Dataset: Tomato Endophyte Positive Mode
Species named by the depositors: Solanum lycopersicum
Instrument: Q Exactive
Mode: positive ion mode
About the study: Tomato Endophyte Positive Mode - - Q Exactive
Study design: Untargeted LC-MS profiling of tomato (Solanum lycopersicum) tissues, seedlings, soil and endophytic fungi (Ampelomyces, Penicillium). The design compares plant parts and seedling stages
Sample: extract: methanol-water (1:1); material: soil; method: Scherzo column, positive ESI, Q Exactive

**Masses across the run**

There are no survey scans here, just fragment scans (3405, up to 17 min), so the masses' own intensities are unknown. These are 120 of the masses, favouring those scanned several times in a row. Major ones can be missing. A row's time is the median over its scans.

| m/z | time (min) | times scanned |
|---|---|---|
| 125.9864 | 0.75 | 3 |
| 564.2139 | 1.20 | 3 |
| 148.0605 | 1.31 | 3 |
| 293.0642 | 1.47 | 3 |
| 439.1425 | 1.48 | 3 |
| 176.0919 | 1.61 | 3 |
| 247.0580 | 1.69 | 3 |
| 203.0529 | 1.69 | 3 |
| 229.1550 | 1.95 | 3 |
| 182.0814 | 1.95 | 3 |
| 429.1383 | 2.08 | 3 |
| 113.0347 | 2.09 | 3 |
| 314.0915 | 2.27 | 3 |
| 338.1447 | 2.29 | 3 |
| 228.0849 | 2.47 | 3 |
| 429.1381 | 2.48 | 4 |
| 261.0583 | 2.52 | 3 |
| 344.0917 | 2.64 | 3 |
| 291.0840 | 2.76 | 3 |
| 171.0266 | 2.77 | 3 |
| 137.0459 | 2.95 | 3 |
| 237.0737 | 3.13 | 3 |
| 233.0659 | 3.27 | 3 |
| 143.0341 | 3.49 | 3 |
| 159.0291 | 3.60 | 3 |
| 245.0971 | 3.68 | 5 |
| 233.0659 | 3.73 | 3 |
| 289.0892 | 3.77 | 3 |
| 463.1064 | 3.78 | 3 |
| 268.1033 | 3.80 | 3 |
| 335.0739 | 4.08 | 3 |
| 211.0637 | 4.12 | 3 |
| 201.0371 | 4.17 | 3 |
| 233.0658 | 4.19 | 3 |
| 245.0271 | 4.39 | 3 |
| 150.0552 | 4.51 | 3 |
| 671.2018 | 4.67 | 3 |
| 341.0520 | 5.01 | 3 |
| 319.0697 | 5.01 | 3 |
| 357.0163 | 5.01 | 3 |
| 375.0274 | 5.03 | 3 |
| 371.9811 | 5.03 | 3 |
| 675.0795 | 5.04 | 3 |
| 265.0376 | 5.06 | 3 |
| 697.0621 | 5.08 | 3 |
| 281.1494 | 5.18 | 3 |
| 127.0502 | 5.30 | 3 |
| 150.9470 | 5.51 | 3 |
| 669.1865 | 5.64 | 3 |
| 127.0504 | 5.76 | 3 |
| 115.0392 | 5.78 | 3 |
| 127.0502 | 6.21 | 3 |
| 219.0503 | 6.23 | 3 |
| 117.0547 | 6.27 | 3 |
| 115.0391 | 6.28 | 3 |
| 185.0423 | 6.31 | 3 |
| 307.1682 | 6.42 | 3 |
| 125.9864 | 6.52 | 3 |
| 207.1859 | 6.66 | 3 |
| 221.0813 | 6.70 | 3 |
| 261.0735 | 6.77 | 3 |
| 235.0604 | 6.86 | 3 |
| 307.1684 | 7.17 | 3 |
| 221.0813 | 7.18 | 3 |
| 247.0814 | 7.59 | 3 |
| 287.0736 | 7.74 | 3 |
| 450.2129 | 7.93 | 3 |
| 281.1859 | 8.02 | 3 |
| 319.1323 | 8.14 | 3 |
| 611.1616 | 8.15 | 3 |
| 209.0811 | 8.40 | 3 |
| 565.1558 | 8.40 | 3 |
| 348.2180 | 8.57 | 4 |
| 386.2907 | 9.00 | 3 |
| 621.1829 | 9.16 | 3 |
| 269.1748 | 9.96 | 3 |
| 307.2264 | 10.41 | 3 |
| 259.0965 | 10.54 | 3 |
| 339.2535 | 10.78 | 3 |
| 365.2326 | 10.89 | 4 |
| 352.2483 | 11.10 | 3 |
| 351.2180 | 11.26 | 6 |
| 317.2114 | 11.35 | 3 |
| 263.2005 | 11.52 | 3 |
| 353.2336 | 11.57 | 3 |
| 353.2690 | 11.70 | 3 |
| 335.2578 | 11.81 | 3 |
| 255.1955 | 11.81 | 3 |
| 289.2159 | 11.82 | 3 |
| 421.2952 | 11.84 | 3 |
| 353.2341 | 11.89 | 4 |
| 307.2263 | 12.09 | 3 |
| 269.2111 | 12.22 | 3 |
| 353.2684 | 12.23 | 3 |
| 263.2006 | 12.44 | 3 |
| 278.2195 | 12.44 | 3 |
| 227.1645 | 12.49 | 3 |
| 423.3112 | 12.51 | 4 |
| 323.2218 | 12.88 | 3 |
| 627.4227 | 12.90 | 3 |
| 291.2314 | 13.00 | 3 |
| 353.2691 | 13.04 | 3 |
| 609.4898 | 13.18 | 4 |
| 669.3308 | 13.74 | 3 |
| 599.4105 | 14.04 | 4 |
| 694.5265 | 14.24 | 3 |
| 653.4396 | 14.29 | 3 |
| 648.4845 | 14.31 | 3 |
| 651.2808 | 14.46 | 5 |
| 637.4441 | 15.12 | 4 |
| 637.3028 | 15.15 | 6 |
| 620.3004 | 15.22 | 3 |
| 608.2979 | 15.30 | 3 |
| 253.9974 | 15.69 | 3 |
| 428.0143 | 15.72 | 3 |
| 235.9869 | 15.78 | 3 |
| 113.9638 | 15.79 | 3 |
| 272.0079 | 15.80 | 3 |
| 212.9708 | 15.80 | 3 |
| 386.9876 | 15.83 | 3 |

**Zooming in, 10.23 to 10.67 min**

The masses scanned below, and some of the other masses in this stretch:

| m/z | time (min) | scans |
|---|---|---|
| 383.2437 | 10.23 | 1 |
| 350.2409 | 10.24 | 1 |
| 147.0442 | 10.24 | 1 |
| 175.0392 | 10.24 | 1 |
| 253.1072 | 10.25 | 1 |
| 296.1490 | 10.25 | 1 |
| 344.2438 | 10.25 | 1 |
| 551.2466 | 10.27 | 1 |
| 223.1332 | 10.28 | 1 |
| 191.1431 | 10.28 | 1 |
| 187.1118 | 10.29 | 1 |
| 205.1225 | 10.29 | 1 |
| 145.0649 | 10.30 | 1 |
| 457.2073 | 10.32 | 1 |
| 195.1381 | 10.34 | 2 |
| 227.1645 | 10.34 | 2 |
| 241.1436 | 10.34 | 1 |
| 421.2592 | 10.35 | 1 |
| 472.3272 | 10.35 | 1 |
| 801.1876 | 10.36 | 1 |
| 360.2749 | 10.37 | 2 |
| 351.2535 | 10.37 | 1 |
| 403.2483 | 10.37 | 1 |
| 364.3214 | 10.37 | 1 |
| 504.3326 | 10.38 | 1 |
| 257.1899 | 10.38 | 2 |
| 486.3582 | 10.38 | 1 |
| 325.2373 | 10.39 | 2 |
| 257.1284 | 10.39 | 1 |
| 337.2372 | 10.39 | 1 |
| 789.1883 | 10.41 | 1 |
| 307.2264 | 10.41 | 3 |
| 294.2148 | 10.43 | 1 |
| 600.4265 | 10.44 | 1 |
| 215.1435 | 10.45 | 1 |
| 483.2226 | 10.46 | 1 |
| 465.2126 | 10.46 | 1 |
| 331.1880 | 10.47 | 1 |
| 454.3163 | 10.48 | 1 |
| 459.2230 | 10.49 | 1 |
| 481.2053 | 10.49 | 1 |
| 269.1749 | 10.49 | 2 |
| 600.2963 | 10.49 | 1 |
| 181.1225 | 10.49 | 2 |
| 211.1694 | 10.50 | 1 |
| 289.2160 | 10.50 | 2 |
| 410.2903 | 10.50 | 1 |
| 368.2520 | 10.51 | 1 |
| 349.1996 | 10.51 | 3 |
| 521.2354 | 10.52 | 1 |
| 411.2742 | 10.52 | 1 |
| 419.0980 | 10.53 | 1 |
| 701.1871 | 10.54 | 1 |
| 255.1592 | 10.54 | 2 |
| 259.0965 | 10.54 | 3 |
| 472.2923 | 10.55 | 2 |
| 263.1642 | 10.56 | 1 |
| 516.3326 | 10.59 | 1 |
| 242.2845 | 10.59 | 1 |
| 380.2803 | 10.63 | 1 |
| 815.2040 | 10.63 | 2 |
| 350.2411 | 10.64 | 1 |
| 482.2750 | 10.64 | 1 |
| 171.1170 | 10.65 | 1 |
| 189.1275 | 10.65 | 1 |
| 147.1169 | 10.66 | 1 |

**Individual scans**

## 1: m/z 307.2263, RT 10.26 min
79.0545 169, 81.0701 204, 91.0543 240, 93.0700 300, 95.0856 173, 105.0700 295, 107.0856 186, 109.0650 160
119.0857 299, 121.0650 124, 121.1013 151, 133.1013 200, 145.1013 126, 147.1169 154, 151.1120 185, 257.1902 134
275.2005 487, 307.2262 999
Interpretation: Composition C19H31O3+; not identified further. Estimated probability 1.00.
Fragment ions:
  79.0545 C6H7+
  81.0701 C6H9+
  91.0543 C7H7+
  93.0700 C7H9+
  95.0856 C7H11+
  105.0700 C8H9+
  107.0856 C8H11+
  109.0650 C7H9O+ loss of C12H22O2
  119.0857 C9H11+ loss of C10H20O3
  121.0650 C8H9O+ loss of C11H22O2
  121.1013 C9H13+ loss of C10H18O3
  133.1013 C10H13+ loss of C9H18O3
  145.1013 C11H13+ loss of C8H18O3
  147.1169 C11H15+ loss of C8H16O3
  151.1120 C10H15O+ loss of C9H16O2
  257.1902 C18H25O+
  275.2005 C18H27O2+ loss of CH4O
  307.2262 C19H31O3+ precursor

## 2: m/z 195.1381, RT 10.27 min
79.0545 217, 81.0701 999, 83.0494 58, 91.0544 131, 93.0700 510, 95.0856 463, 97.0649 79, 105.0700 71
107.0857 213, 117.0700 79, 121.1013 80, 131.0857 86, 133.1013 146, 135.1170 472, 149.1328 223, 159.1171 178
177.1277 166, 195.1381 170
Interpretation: Composition C12H19O2+; not identified further. Estimated probability 1.00.
Fragment ions:
  79.0545 C6H7+ loss of C6H12O2
  81.0701 C6H9+ loss of C6H10O2
  83.0494 C5H7O+ loss of C7H12O
  91.0544 C7H7+ loss of C5H12O2
  93.0700 C7H9+ loss of C5H10O2
  95.0856 C7H11+ loss of C5H8O2
  97.0649 C6H9O+ loss of C6H10O
  105.0700 C8H9+ loss of C4H10O2
  107.0857 C8H11+ loss of C4H8O2
  117.0700 C9H9+
  121.1013 C9H13+ loss of C3H6O2
  131.0857 C10H11+
  133.1013 C10H13+ loss of C2H6O2
  135.1170 C10H15+ loss of C2H4O2
  149.1328 C11H17+ loss of CH2O2
  159.1171 C12H15+ loss of 2 H2O
  177.1277 C12H17O+ loss of H2O
  195.1381 C12H19O2+ precursor

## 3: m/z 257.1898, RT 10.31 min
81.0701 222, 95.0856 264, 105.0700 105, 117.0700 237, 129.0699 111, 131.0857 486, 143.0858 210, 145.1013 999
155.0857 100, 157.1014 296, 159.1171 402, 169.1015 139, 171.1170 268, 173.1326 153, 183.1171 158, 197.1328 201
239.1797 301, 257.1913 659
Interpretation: Composition C18H25O+; not identified further. Estimated probability 1.00.
Fragment ions:
  81.0701 C6H9+ loss of C12H16O
  95.0856 C7H11+ loss of C11H14O
  105.0700 C8H9+ loss of C10H16O
  117.0700 C9H9+ loss of C9H16O
  129.0699 C10H9+ loss of C8H16O
  131.0857 C10H11+ loss of C8H14O
  143.0858 C11H11+ loss of C7H14O
  145.1013 C11H13+ loss of C7H12O
  155.0857 C12H11+ loss of C6H14O
  157.1014 C12H13+ loss of C6H12O
  159.1171 C12H15+ loss of C6H10O
  169.1015 C13H13+ loss of C5H12O
  171.1170 C13H15+ loss of C5H10O
  173.1326 C13H17+ loss of C5H8O
  183.1171 C14H15+ loss of C4H10O
  197.1328 C15H17+ loss of C3H8O
  239.1797 C18H23+ loss of H2O
  257.1913 C18H25O+ precursor

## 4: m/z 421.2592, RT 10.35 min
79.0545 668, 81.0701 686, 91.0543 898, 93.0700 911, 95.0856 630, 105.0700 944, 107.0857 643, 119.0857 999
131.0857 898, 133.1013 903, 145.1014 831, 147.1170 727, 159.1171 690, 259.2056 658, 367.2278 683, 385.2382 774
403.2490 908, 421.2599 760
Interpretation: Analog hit: Bufalin | CC12CCC(O)CC1CCC1C2CCC2(C)C(c3ccc(=O)oc3)CCC12O | [M+H]+ | delta +34.0055 | +H2O2. So [M+H]+ of C24H36O6. Probably two hydroxyls across a double bond; the site is not known. The link is tentative.
Fragment ions:
  79.0545 C6H7+
  81.0701 C6H9+
  91.0543 C7H7+
  93.0700 C7H9+
  95.0856 C7H11+
  105.0700 C8H9+
  107.0857 C8H11+
  119.0857 C9H11+
  131.0857 C10H11+
  133.1013 C10H13+
  145.1014 C11H13+
  147.1170 C11H15+
  159.1171 C12H15+
  385.2382 C24H33O4+ loss of 2 H2O
  403.2490 C24H35O5+ loss of H2O
  421.2599 C24H37O6+ precursor

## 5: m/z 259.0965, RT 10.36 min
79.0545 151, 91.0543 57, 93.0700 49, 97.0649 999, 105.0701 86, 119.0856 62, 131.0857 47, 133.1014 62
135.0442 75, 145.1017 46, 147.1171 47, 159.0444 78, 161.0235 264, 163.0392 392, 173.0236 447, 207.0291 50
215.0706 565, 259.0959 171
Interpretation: Composition C15H15O4+; not identified further. Estimated probability 0.99.
Fragment ions:
  79.0545 C6H7+ loss of C9H8O4
  91.0543 C7H7+ loss of C8H8O4
  93.0700 C7H9+ loss of C8H6O4
  97.0649 C6H9O+ loss of C9H6O3
  105.0701 C8H9+ loss of C7H6O4
  119.0856 C9H11+ loss of C6H4O4
  131.0857 C10H11+ loss of C5H4O4
  135.0442 C8H7O2+ loss of C7H8O2
  145.1017 C11H13+ loss of C4H2O4
  159.0444 C10H7O2+ loss of C5H8O2
  161.0235 C9H5O3+ loss of C6H10O
  163.0392 C9H7O3+ loss of C6H8O
  215.0706 C13H11O3+ loss of C2H4O
  259.0959 C15H15O4+ precursor

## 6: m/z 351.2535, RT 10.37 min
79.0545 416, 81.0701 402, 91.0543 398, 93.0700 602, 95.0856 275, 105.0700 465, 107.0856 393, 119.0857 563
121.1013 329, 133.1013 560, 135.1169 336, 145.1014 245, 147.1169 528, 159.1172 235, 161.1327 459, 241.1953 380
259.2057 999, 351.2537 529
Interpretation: Composition C21H35O4+; not identified further. Estimated probability 1.00.
Fragment ions:
  79.0545 C6H7+
  81.0701 C6H9+
  91.0543 C7H7+
  93.0700 C7H9+
  95.0856 C7H11+
  105.0700 C8H9+
  107.0856 C8H11+
  119.0857 C9H11+
  121.1013 C9H13+
  133.1013 C10H13+
  135.1169 C10H15+
  145.1014 C11H13+
  147.1169 C11H15+
  159.1172 C12H15+ loss of C9H20O4
  161.1327 C12H17+ loss of C9H18O4
  241.1953 C18H25+
  259.2057 C18H27O+ loss of C3H8O3
  351.2537 C21H35O4+ precursor

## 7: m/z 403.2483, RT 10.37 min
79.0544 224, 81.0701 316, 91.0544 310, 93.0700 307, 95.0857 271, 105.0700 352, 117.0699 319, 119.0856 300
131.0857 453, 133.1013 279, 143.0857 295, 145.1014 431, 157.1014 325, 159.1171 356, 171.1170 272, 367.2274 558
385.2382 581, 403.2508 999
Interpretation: Comes out with scan 4, and the two masses fit one molecule, C24H36O6, as [M+H]+ there and [M+H-H2O]+ here. So this ion is probably C24H35O5+.
Fragment ions:
  79.0544 C6H7+
  81.0701 C6H9+
  91.0544 C7H7+
  93.0700 C7H9+
  95.0857 C7H11+
  105.0700 C8H9+
  117.0699 C9H9+
  119.0856 C9H11+
  131.0857 C10H11+
  133.1013 C10H13+
  143.0857 C11H11+
  145.1014 C11H13+
  157.1014 C12H13+
  159.1171 C12H15+
  171.1170 C13H15+
  367.2274 C24H31O3+ loss of 2 H2O
  385.2382 C24H33O4+ loss of H2O
  403.2508 C24H35O5+ precursor

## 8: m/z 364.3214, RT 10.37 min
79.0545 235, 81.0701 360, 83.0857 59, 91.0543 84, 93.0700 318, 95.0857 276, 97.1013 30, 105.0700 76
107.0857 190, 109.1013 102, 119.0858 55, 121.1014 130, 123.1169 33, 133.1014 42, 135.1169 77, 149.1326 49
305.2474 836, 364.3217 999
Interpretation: C23H42NO2+; most likely C23H42NO2 as [M]+. No structure assigned. Estimated probability 0.88.
Fragment ions:
  79.0545 C6H7+
  81.0701 C6H9+
  83.0857 C6H11+
  91.0543 C7H7+
  93.0700 C7H9+
  95.0857 C7H11+
  105.0700 C8H9+
  107.0857 C8H11+
  109.1013 C8H13+
  119.0858 C9H11+
  121.1014 C9H13+
  133.1014 C10H13+
  135.1169 C10H15+
  149.1326 C11H17+
  305.2474 C20H33O2+ loss of C3H9N
  364.3217 C23H42NO2+ precursor

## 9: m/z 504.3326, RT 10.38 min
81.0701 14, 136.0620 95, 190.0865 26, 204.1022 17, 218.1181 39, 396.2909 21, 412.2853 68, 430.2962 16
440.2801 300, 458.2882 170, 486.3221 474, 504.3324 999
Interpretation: Composition C29H46NO6+; not identified further. Estimated probability 0.97.
Fragment ions:
  190.0865 C11H12NO2+
  218.1181 C13H16NO2+
  396.2909 C26H38NO2+ loss of C3H8O4
  412.2853 C26H38NO3+ loss of C3H8O3
  440.2801 C27H38NO4+
  486.3221 C29H44NO5+ loss of H2O
  504.3324 C29H46NO6+ precursor

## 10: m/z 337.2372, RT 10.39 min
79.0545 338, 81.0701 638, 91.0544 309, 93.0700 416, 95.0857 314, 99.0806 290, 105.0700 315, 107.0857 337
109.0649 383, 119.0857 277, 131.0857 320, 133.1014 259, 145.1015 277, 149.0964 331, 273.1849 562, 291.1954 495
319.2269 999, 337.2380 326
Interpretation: Composition C20H33O4+; not identified further. Estimated probability 1.00.
Fragment ions:
  79.0545 C6H7+
  81.0701 C6H9+
  91.0544 C7H7+
  93.0700 C7H9+
  95.0857 C7H11+
  99.0806 C6H11O+
  105.0700 C8H9+
  107.0857 C8H11+
  109.0649 C7H9O+
  119.0857 C9H11+
  131.0857 C10H11+
  133.1014 C10H13+
  145.1015 C11H13+ loss of C9H20O4
  149.0964 C10H13O+ loss of C10H20O3
  273.1849 C18H25O2+
  291.1954 C18H27O3+ loss of C2H6O
  319.2269 C20H31O3+ loss of H2O
  337.2380 C20H33O4+ precursor

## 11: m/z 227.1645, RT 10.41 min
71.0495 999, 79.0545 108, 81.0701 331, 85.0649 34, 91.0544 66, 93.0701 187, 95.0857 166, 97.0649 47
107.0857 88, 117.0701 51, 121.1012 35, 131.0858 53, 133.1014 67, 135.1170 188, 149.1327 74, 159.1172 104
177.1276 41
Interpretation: Composition C13H23O3+; not identified further. Estimated probability 1.00.
Fragment ions:
  71.0495 C4H7O+ loss of C9H16O2
  79.0545 C6H7+ loss of C7H16O3
  81.0701 C6H9+ loss of C7H14O3
  91.0544 C7H7+
  93.0701 C7H9+ loss of C6H14O3
  95.0857 C7H11+ loss of C6H12O3
  97.0649 C6H9O+ loss of C7H14O2
  107.0857 C8H11+ loss of C5H12O3
  117.0701 C9H9+
  131.0858 C10H11+
  133.1014 C10H13+
  135.1170 C10H15+ loss of C3H8O3
  149.1327 C11H17+ loss of C2H6O3
  159.1172 C12H15+
  177.1276 C12H17O+

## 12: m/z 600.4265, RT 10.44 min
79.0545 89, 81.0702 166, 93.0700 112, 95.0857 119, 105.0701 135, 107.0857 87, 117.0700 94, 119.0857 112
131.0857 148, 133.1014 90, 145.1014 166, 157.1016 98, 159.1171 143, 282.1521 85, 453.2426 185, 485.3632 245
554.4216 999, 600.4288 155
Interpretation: Tentative composition C36H58NO6+. Estimated probability 0.86.
Fragment ions:
  79.0545 C6H7+
  81.0702 C6H9+
  93.0700 C7H9+
  95.0857 C7H11+
  105.0701 C8H9+
  107.0857 C8H11+
  117.0700 C9H9+
  119.0857 C9H11+
  131.0857 C10H11+
  133.1014 C10H13+
  145.1014 C11H13+
  157.1016 C12H13+
  159.1171 C12H15+
  485.3632 C31H49O4+ loss of C5H9NO2
  554.4216 C35H56NO4+ loss of CH2O2
  600.4288 C36H58NO6+ precursor

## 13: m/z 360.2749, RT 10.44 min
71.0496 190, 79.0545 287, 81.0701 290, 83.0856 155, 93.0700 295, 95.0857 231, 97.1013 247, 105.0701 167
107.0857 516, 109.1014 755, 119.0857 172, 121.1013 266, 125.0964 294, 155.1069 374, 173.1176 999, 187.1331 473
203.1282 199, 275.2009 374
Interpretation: C19H38NO5+; most likely C19H34O5 as [M+NH4]+. No structure assigned. Estimated probability 0.98.
Fragment ions:
  71.0496 C4H7O+
  79.0545 C6H7+
  81.0701 C6H9+
  83.0856 C6H11+
  93.0700 C7H9+
  95.0857 C7H11+
  97.1013 C7H13+
  105.0701 C8H9+
  107.0857 C8H11+
  109.1014 C8H13+
  119.0857 C9H11+
  121.1013 C9H13+
  125.0964 C8H13O+
  155.1069 C9H15O2+
  173.1176 C9H17O3+ loss of C10H21NO2
  187.1331 C10H19O3+ loss of C9H19NO2
  203.1282 C10H19O4+ loss of C9H19NO
  275.2009 C18H27O2+

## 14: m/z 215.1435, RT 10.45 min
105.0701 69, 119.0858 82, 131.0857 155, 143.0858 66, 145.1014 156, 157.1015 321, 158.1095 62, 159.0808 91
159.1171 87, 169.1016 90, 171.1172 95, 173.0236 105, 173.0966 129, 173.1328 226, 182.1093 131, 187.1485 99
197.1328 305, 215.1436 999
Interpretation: Composition C15H19O+; not identified further. Estimated probability 1.00.
Fragment ions:
  105.0701 C8H9+ loss of C7H10O
  119.0858 C9H11+ loss of C6H8O
  131.0857 C10H11+ loss of C5H8O
  143.0858 C11H11+ loss of C4H8O
  145.1014 C11H13+ loss of C4H6O
  157.1015 C12H13+ loss of C3H6O
  158.1095 C12H14+•
  159.0808 C11H11O+ loss of C4H8
  159.1171 C12H15+ loss of C3H4O
  169.1016 C13H13+ loss of C2H6O
  171.1172 C13H15+ loss of C2H4O
  173.0966 C12H13O+ loss of C3H6
  173.1328 C13H17+ loss of C2H2O
  182.1093 C14H14+•
  187.1485 C14H19+ loss of CO
  197.1328 C15H17+ loss of H2O
  215.1436 C15H19O+ precursor

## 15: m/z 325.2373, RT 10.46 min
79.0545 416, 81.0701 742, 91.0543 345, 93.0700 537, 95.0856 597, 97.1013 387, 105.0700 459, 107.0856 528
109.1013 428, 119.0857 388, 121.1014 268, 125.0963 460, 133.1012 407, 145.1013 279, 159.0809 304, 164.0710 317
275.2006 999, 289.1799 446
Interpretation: Elutes with scan 13, and the two masses fit one molecule, C19H34O5, as [M+NH4]+ there and [M+H-H2O]+ here. That would make the ion C19H33O4+.
Fragment ions:
  79.0545 C6H7+
  81.0701 C6H9+
  91.0543 C7H7+
  93.0700 C7H9+
  95.0856 C7H11+
  97.1013 C7H13+
  105.0700 C8H9+
  107.0856 C8H11+
  109.1013 C8H13+
  119.0857 C9H11+
  121.1014 C9H13+
  125.0963 C8H13O+
  133.1012 C10H13+ loss of C9H20O4
  145.1013 C11H13+
  159.0809 C11H11O+
  275.2006 C18H27O2+

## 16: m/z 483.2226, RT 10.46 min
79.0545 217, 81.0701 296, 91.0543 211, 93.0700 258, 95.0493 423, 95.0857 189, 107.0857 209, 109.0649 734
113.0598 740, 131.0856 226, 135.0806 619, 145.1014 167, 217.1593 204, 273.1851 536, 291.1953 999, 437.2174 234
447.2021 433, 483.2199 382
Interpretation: Composition C24H35O10+; not identified further. Estimated probability 0.98.
Fragment ions:
  79.0545 C6H7+
  81.0701 C6H9+
  91.0543 C7H7+
  93.0700 C7H9+
  95.0493 C6H7O+
  95.0857 C7H11+
  107.0857 C8H11+
  109.0649 C7H9O+
  113.0598 C6H9O2+
  131.0856 C10H11+
  135.0806 C9H11O+
  145.1014 C11H13+
  217.1593 C15H21O+
  273.1851 C18H25O2+
  291.1953 C18H27O3+ loss of C6H8O7
  437.2174 C23H33O8+ loss of CH2O2
  447.2021 C24H31O8+ loss of 2 H2O
  483.2199 C24H35O10+ precursor

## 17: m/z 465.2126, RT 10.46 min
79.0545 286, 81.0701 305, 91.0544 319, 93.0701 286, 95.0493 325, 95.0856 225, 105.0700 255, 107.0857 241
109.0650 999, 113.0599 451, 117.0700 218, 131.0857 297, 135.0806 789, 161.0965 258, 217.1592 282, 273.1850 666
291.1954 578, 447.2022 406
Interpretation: Composition C24H33O9+; not identified further. Estimated probability 0.97.
Fragment ions:
  79.0545 C6H7+
  81.0701 C6H9+
  91.0544 C7H7+
  93.0701 C7H9+
  95.0493 C6H7O+
  95.0856 C7H11+
  105.0700 C8H9+
  107.0857 C8H11+
  109.0650 C7H9O+
  113.0599 C6H9O2+
  117.0700 C9H9+
  131.0857 C10H11+
  135.0806 C9H11O+
  161.0965 C11H13O+
  217.1592 C15H21O+
  273.1850 C18H25O2+ loss of C6H8O7
  291.1954 C18H27O3+ loss of C6H6O6
  447.2022 C24H31O8+ loss of H2O

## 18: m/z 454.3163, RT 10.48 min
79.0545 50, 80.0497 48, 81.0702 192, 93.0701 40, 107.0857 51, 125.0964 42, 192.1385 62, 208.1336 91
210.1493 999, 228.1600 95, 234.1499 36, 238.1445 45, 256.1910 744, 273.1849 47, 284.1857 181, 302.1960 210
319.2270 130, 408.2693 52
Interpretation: Composition C25H44NO6+; not identified further. Estimated probability 0.97.
Fragment ions:
  79.0545 C6H7+
  80.0497 C5H6N+
  81.0702 C6H9+
  93.0701 C7H9+
  107.0857 C8H11+
  125.0964 C8H13O+
  192.1385 C12H18NO+
  208.1336 C12H18NO2+
  210.1493 C12H20NO2+
  228.1600 C12H22NO3+
  238.1445 C13H20NO3+
  256.1910 C14H26NO3+ loss of C11H18O3
  284.1857 C15H26NO4+ loss of C10H18O2
  302.1960 C15H28NO5+ loss of C10H16O
  319.2270 C20H31O3+ loss of C5H13NO3

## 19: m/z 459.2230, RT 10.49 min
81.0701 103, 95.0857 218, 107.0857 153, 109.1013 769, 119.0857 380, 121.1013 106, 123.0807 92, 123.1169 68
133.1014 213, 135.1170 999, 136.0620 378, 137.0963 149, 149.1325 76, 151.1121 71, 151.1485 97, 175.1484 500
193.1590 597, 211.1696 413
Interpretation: Tentatively CC1=CC(=O)CC(C)(C)C1CCC(C)OC1OC(COC(=O)CC(=O)O)C(O)C(O)C1O or a related isomer (C22H34O10, [M+H]+). Estimated probability 0.52.
Fragment ions:
  81.0701 C6H9+
  95.0857 C7H11+
  107.0857 C8H11+
  109.1013 C8H13+
  119.0857 C9H11+
  121.1013 C9H13+
  123.0807 C8H11O+
  123.1169 C9H15+
  133.1014 C10H13+
  135.1170 C10H15+
  137.0963 C9H13O+
  149.1325 C11H17+
  151.1121 C10H15O+
  151.1485 C11H19+
  175.1484 C13H19+
  193.1590 C13H21O+
  211.1696 C13H23O2+
Possible structures for C22H34O10 [M+H]+ (probability):
  CC1=CC(=O)CC(C)(C)C1CCC(C)OC1OC(COC(=O)CC(=O)O)C(O)C(O)C1O (0.40)
  something else (0.60)

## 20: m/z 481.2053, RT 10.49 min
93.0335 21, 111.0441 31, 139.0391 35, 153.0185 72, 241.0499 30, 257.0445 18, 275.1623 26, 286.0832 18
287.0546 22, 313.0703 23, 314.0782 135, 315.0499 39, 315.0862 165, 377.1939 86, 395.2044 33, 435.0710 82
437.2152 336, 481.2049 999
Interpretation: Appears at about the same time as scan 19, and the two masses fit one molecule, C22H34O10, as [M+H]+ there and [M+Na]+ here. So this ion is probably C22H34NaO10+.
Fragment ions:
  93.0335 C6H5O+
  111.0441 C6H7O2+
  139.0391 C7H7O3+
  153.0185 C7H5O4+
  241.0499 C14H9O4+
  257.0445 C14H9O5+
  275.1623 C15H24NaO3+
  377.1939 C19H30NaO6+ loss of C3H4O4
  395.2044 C19H32NaO7+ loss of C3H2O3
  437.2152 C21H34NaO8+ loss of CO2
  481.2049 C22H34NaO10+ precursor
Possible structures for C22H34O10 [M+Na]+ (probability):
  CC1=CC(=O)CC(C)(C)C1CCC(C)OC1OC(COC(=O)CC(=O)O)C(O)C(O)C1O (0.13)
  something else (0.87)

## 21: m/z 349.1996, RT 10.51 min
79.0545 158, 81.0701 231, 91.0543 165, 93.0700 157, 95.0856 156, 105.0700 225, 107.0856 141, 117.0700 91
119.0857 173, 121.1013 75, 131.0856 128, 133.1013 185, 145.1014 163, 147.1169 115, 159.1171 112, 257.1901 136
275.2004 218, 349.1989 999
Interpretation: C18H30NaO5+; most likely C18H30O5 as [M+Na]+. No structure assigned. Estimated probability 0.80.
Fragment ions:
  79.0545 C6H7+
  81.0701 C6H9+
  91.0543 C7H7+
  93.0700 C7H9+
  95.0856 C7H11+
  105.0700 C8H9+
  107.0856 C8H11+
  117.0700 C9H9+
  119.0857 C9H11+
  121.1013 C9H13+
  131.0856 C10H11+
  133.1013 C10H13+
  145.1014 C11H13+
  147.1169 C11H15+
  159.1171 C12H15+
  257.1901 C18H25O+
  275.2004 C18H27O2+
  349.1989 C18H30NaO5+ precursor

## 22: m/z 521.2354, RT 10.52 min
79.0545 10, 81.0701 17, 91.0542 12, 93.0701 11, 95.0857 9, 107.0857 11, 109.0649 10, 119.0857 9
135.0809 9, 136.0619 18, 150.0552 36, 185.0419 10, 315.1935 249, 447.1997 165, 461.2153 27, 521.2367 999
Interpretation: C25H38NaO10+; most likely C25H38O10 as [M+Na]+. No structure assigned. Estimated probability 0.98.
Fragment ions:
  79.0545 C6H7+
  81.0701 C6H9+
  91.0542 C7H7+
  93.0701 C7H9+
  107.0857 C8H11+
  315.1935 C18H28NaO3+
  447.1997 C22H32NaO8+ loss of C3H6O2
  461.2153 C23H34NaO8+ loss of C2H4O2
  521.2367 C25H38NaO10+ precursor
Possible structures for C25H38O10 [M+Na]+ (probability):
  Asebotoxin VII, CCC(=O)OC1C2CCC3(O)C(C)(O)C4C5OC5C(C)(C)C4(O)C(O)C(OC(C)=O)C13CC2(C)O (0.07)
  CCC(=O)OC1C2CCC3(O)C(C)(O)C4C5OC5C(C)(C)C4(O)C(OC(C)=O)C(O)C13CC2(C)O (0.04)
  something else (0.89)

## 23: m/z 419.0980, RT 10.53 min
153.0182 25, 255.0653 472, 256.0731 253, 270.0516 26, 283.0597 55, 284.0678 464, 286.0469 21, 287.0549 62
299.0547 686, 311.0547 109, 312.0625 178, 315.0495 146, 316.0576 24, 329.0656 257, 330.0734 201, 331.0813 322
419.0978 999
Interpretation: Composition C20H19O10+; not identified further. Estimated probability 0.95.
Fragment ions:
  255.0653 C15H11O4+ loss of C5H8O6
  256.0731 C15H12O4+•
  283.0597 C16H11O5+ loss of C4H8O5
  284.0678 C16H12O5+•
  287.0549 C15H11O6+ loss of C5H8O4
  299.0547 C16H11O6+ loss of C4H8O4
  311.0547 C17H11O6+ loss of C3H8O4
  312.0625 C17H12O6+•
  315.0495 C16H11O7+ loss of C4H8O3
  329.0656 C17H13O7+ loss of C3H6O3
  330.0734 C17H14O7+•
  331.0813 C17H15O7+ loss of C3H4O3
  419.0978 C20H19O10+ precursor

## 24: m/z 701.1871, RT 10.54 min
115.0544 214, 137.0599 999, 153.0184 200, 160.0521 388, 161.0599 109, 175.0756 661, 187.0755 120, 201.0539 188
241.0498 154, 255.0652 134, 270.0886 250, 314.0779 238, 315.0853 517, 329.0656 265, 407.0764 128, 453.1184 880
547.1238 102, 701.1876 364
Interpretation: C37H33O14+; most likely C37H32O14 as [M+H]+. No structure assigned. Estimated probability 0.81.
Fragment ions:
  115.0544 C9H7+
  137.0599 C8H9O2+
  153.0184 C7H5O4+
  160.0521 C10H8O2+•
  161.0599 C10H9O2+
  175.0756 C11H11O2+
  187.0755 C12H11O2+
  241.0498 C14H9O4+
  255.0652 C15H11O4+
  270.0886 C16H14O4+•
  314.0779 C17H14O6+•
  329.0656 C17H13O7+
  407.0764 C22H15O8+
  453.1184 C24H21O9+
  547.1238 C29H23O11+ loss of C8H10O3
  701.1876 C37H33O14+ precursor

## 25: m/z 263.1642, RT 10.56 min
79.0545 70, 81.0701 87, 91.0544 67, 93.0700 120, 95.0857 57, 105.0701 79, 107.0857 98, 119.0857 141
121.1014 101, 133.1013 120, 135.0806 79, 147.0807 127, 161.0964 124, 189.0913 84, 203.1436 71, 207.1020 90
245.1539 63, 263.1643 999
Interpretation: Composition C16H23O3+; not identified further. Estimated probability 1.00.
Fragment ions:
  79.0545 C6H7+ loss of C10H16O3
  81.0701 C6H9+ loss of C10H14O3
  91.0544 C7H7+ loss of C9H16O3
  93.0700 C7H9+ loss of C9H14O3
  95.0857 C7H11+ loss of C9H12O3
  105.0701 C8H9+ loss of C8H14O3
  107.0857 C8H11+ loss of C8H12O3
  119.0857 C9H11+ loss of C7H12O3
  121.1014 C9H13+ loss of C7H10O3
  133.1013 C10H13+ loss of C6H10O3
  135.0806 C9H11O+ loss of C7H12O2
  147.0807 C10H11O+ loss of C6H12O2
  161.0964 C11H13O+ loss of C5H10O2
  189.0913 C12H13O2+ loss of C4H10O
  203.1436 C14H19O+ loss of C2H4O2
  207.1020 C12H15O3+ loss of C4H8
  245.1539 C16H21O2+ loss of H2O
  263.1643 C16H23O3+ precursor

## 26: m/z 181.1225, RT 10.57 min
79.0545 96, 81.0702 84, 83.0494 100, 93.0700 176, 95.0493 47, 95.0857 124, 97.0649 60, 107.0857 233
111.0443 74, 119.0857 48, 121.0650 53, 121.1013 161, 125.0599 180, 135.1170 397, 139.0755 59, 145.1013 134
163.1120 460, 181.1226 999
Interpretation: Dihydroactinidiolide, C11H16O2, [M+H]+, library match (level 2). SMILES CC12CCCC(C)(C)C1=CC(=O)O2.
Fragment ions:
  79.0545 C6H7+ loss of C5H10O2
  81.0702 C6H9+ loss of C5H8O2
  93.0700 C7H9+ loss of C4H8O2
  95.0857 C7H11+ loss of C4H6O2
  97.0649 C6H9O+ loss of C5H8O
  107.0857 C8H11+ loss of C3H6O2
  111.0443 C6H7O2+ loss of C5H10
  119.0857 C9H11+ loss of C2H6O2
  121.0650 C8H9O+ loss of C3H8O
  121.1013 C9H13+ loss of C2H4O2
  125.0599 C7H9O2+ loss of C4H8
  135.1170 C10H15+ loss of CH2O2
  139.0755 C8H11O2+ loss of C3H6
  145.1013 C11H13+ loss of 2 H2O
  163.1120 C11H15O+ loss of H2O
  181.1226 C11H17O2+ precursor

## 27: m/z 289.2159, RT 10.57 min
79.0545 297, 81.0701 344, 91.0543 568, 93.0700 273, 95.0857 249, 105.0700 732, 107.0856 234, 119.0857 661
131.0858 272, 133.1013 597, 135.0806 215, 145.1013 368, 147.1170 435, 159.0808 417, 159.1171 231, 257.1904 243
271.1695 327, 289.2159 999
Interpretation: Composition C19H29O2+; not identified further. Estimated probability 1.00.
Fragment ions:
  79.0545 C6H7+
  81.0701 C6H9+
  91.0543 C7H7+ loss of C12H22O2
  93.0700 C7H9+ loss of C12H20O2
  95.0857 C7H11+ loss of C12H18O2
  105.0700 C8H9+ loss of C11H20O2
  107.0856 C8H11+ loss of C11H18O2
  119.0857 C9H11+ loss of C10H18O2
  131.0858 C10H11+ loss of C9H18O2
  133.1013 C10H13+ loss of C9H16O2
  135.0806 C9H11O+ loss of C10H18O
  145.1013 C11H13+ loss of C8H16O2
  147.1170 C11H15+ loss of C8H14O2
  159.0808 C11H11O+ loss of C8H18O
  159.1171 C12H15+ loss of C7H14O2
  257.1904 C18H25O+ loss of CH4O
  289.2159 C19H29O2+ precursor

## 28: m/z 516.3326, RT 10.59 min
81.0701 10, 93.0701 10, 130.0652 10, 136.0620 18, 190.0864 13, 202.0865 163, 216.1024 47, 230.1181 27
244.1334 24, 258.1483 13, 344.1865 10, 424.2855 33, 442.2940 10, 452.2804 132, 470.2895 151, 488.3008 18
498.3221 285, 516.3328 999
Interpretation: The ion is best explained as C30H46NO6+.
Fragment ions:
  190.0864 C11H12NO2+
  202.0865 C12H12NO2+
  216.1024 C13H14NO2+
  230.1181 C14H16NO2+
  244.1334 C15H18NO2+
  258.1483 C16H20NO2+
  424.2855 C27H38NO3+ loss of C3H8O3
  452.2804 C28H38NO4+
  470.2895 C28H40NO5+ loss of C2H6O
  488.3008 C28H42NO6+ loss of C2H4
  498.3221 C30H44NO5+ loss of H2O
  516.3328 C30H46NO6+ precursor

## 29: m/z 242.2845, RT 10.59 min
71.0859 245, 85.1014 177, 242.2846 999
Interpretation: Composition C16H36N+; not identified further. Estimated probability 1.00.
Fragment ions:
  71.0859 C5H11+ loss of C11H25N
  85.1014 C6H13+ loss of C10H23N
  242.2846 C16H36N+ precursor

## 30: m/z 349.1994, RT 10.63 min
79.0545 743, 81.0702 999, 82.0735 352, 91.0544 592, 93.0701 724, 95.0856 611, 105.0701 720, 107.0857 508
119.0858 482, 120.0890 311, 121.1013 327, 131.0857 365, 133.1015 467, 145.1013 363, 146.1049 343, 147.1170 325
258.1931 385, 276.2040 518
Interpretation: C20H29O5+ fits the precursor's mass; [M+H]+ of C20H28O5. Structure not assigned.
Fragment ions:
  79.0545 C6H7+
  81.0702 C6H9+
  91.0544 C7H7+
  93.0701 C7H9+
  95.0856 C7H11+
  105.0701 C8H9+
  107.0857 C8H11+
  119.0858 C9H11+
  121.1013 C9H13+
  131.0857 C10H11+
  133.1015 C10H13+
  145.1013 C11H13+
  147.1170 C11H15+

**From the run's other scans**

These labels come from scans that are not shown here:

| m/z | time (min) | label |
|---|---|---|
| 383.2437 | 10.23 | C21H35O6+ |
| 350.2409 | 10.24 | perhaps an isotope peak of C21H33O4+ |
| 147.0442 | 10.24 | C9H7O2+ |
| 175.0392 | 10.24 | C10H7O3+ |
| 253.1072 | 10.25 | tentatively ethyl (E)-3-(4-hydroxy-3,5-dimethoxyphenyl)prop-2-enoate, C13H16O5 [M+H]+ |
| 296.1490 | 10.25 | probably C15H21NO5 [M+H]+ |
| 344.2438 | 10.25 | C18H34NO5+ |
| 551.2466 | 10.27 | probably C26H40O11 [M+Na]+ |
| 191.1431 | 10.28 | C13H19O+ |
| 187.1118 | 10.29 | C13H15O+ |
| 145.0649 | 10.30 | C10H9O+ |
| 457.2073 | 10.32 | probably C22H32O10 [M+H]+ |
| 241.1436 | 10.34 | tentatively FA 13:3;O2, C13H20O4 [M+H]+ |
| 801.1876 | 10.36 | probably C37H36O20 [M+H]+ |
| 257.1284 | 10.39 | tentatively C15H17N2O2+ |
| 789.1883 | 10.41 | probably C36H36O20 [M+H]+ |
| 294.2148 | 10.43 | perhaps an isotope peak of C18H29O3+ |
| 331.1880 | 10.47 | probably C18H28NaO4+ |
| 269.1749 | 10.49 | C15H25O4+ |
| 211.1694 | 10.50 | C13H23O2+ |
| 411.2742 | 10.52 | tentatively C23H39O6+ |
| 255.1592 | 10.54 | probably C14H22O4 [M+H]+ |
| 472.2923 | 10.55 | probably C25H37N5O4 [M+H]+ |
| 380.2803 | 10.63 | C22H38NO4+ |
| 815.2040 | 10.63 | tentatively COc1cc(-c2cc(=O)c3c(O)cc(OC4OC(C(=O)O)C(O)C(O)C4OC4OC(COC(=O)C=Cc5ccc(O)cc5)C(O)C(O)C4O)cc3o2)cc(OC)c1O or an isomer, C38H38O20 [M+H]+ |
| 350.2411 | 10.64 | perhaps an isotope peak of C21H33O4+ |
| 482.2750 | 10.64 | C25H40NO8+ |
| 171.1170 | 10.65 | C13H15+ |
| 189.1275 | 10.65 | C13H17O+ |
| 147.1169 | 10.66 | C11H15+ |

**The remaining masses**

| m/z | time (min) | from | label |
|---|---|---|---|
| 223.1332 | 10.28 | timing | probably [M+H-H2O]+ of the molecule that gives 241.1436 (tentatively FA 13:3;O2) |
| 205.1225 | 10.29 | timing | probably [M+H-2H2O]+ of the molecule that gives 241.1436 (tentatively FA 13:3;O2) |
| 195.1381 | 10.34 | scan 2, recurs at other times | C12H19O2+ (perhaps background, or a peak's tail) |
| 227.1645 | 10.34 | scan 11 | C13H23O3+ |
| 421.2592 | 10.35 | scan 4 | probably C24H36O6 [M+H]+ |
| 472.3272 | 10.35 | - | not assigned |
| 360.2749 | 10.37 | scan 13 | probably C19H34O5 [M+NH4]+ |
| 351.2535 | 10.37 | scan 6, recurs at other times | C21H35O4+ (perhaps background, or a peak's tail) |
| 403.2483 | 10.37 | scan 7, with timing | probably [M+H-H2O]+ of the molecule that gives 421.2592 (C24H36O6) |
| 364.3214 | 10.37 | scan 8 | probably C23H42NO2 [M]+ |
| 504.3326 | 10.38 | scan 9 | C29H46NO6+ |
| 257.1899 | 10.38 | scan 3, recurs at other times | C18H25O+ (perhaps background, or a peak's tail) |
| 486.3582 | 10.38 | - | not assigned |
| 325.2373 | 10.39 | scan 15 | probably C19H32O4 [M+H]+ |
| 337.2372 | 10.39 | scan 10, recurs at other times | C20H33O4+ (perhaps background, or a peak's tail) |
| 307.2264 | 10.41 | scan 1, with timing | probably [M+H-H2O]+ of the molecule that gives 325.2373 (C19H32O4) |
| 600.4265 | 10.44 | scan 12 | tentatively C36H58NO6+ |
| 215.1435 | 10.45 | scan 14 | C15H19O+ |
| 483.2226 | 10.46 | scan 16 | C24H35O10+ |
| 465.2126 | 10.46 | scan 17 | C24H33O9+ |
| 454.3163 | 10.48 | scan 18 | C25H44NO6+ |
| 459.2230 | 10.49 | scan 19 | tentatively CC1=CC(=O)CC(C)(C)C1CCC(C)OC1OC(COC(=O)CC(=O)O)C(O)C(O)C1O or an isomer, C22H34O10 [M+H]+ |
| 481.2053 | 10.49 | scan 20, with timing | probably [M+Na]+ of the molecule that gives 459.2230 (C22H34O10) |
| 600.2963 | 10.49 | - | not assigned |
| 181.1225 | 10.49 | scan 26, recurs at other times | putatively Dihydroactinidiolide, C11H16O2 [M+H]+ (perhaps background, or a peak's tail) |
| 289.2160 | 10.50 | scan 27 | C19H29O2+ |
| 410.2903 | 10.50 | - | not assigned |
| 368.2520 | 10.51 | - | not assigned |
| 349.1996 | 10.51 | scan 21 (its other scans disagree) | probably C18H30O5 [M+Na]+ |
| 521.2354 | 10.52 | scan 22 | probably C25H38O10 [M+Na]+ |
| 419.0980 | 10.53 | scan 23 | C20H19O10+ |
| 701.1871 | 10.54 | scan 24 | probably C37H32O14 [M+H]+ |
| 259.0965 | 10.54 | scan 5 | C15H15O4+ |
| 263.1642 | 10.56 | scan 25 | C16H23O3+ |
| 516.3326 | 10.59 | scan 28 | C30H46NO6+ |
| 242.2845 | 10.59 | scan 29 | C16H36N+ |

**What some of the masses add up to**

- At 10.34 min, 3 masses probably come from one molecule, tentatively FA 13:3;O2 (C13H20O4): 241.1436 [M+H]+, 223.1332 [M+H-H2O]+ and 205.1225 [M+H-2H2O]+.
- At 10.35 min, 2 masses probably come from one molecule, C24H36O6: 421.2592 [M+H]+ and 403.2483 [M+H-H2O]+.
- At 10.39 min, 2 masses probably come from one molecule, C19H32O4: 325.2373 [M+H]+ and 307.2264 [M+H-H2O]+.
- At 10.49 min, 2 masses probably come from one molecule, tentatively CC1=CC(=O)CC(C)(C)C1CCC(C)OC1OC(COC(=O)CC(=O)O)C(O)C(O)C1O or an isomer (C22H34O10): 459.2230 [M+H]+ and 481.2053 [M+Na]+.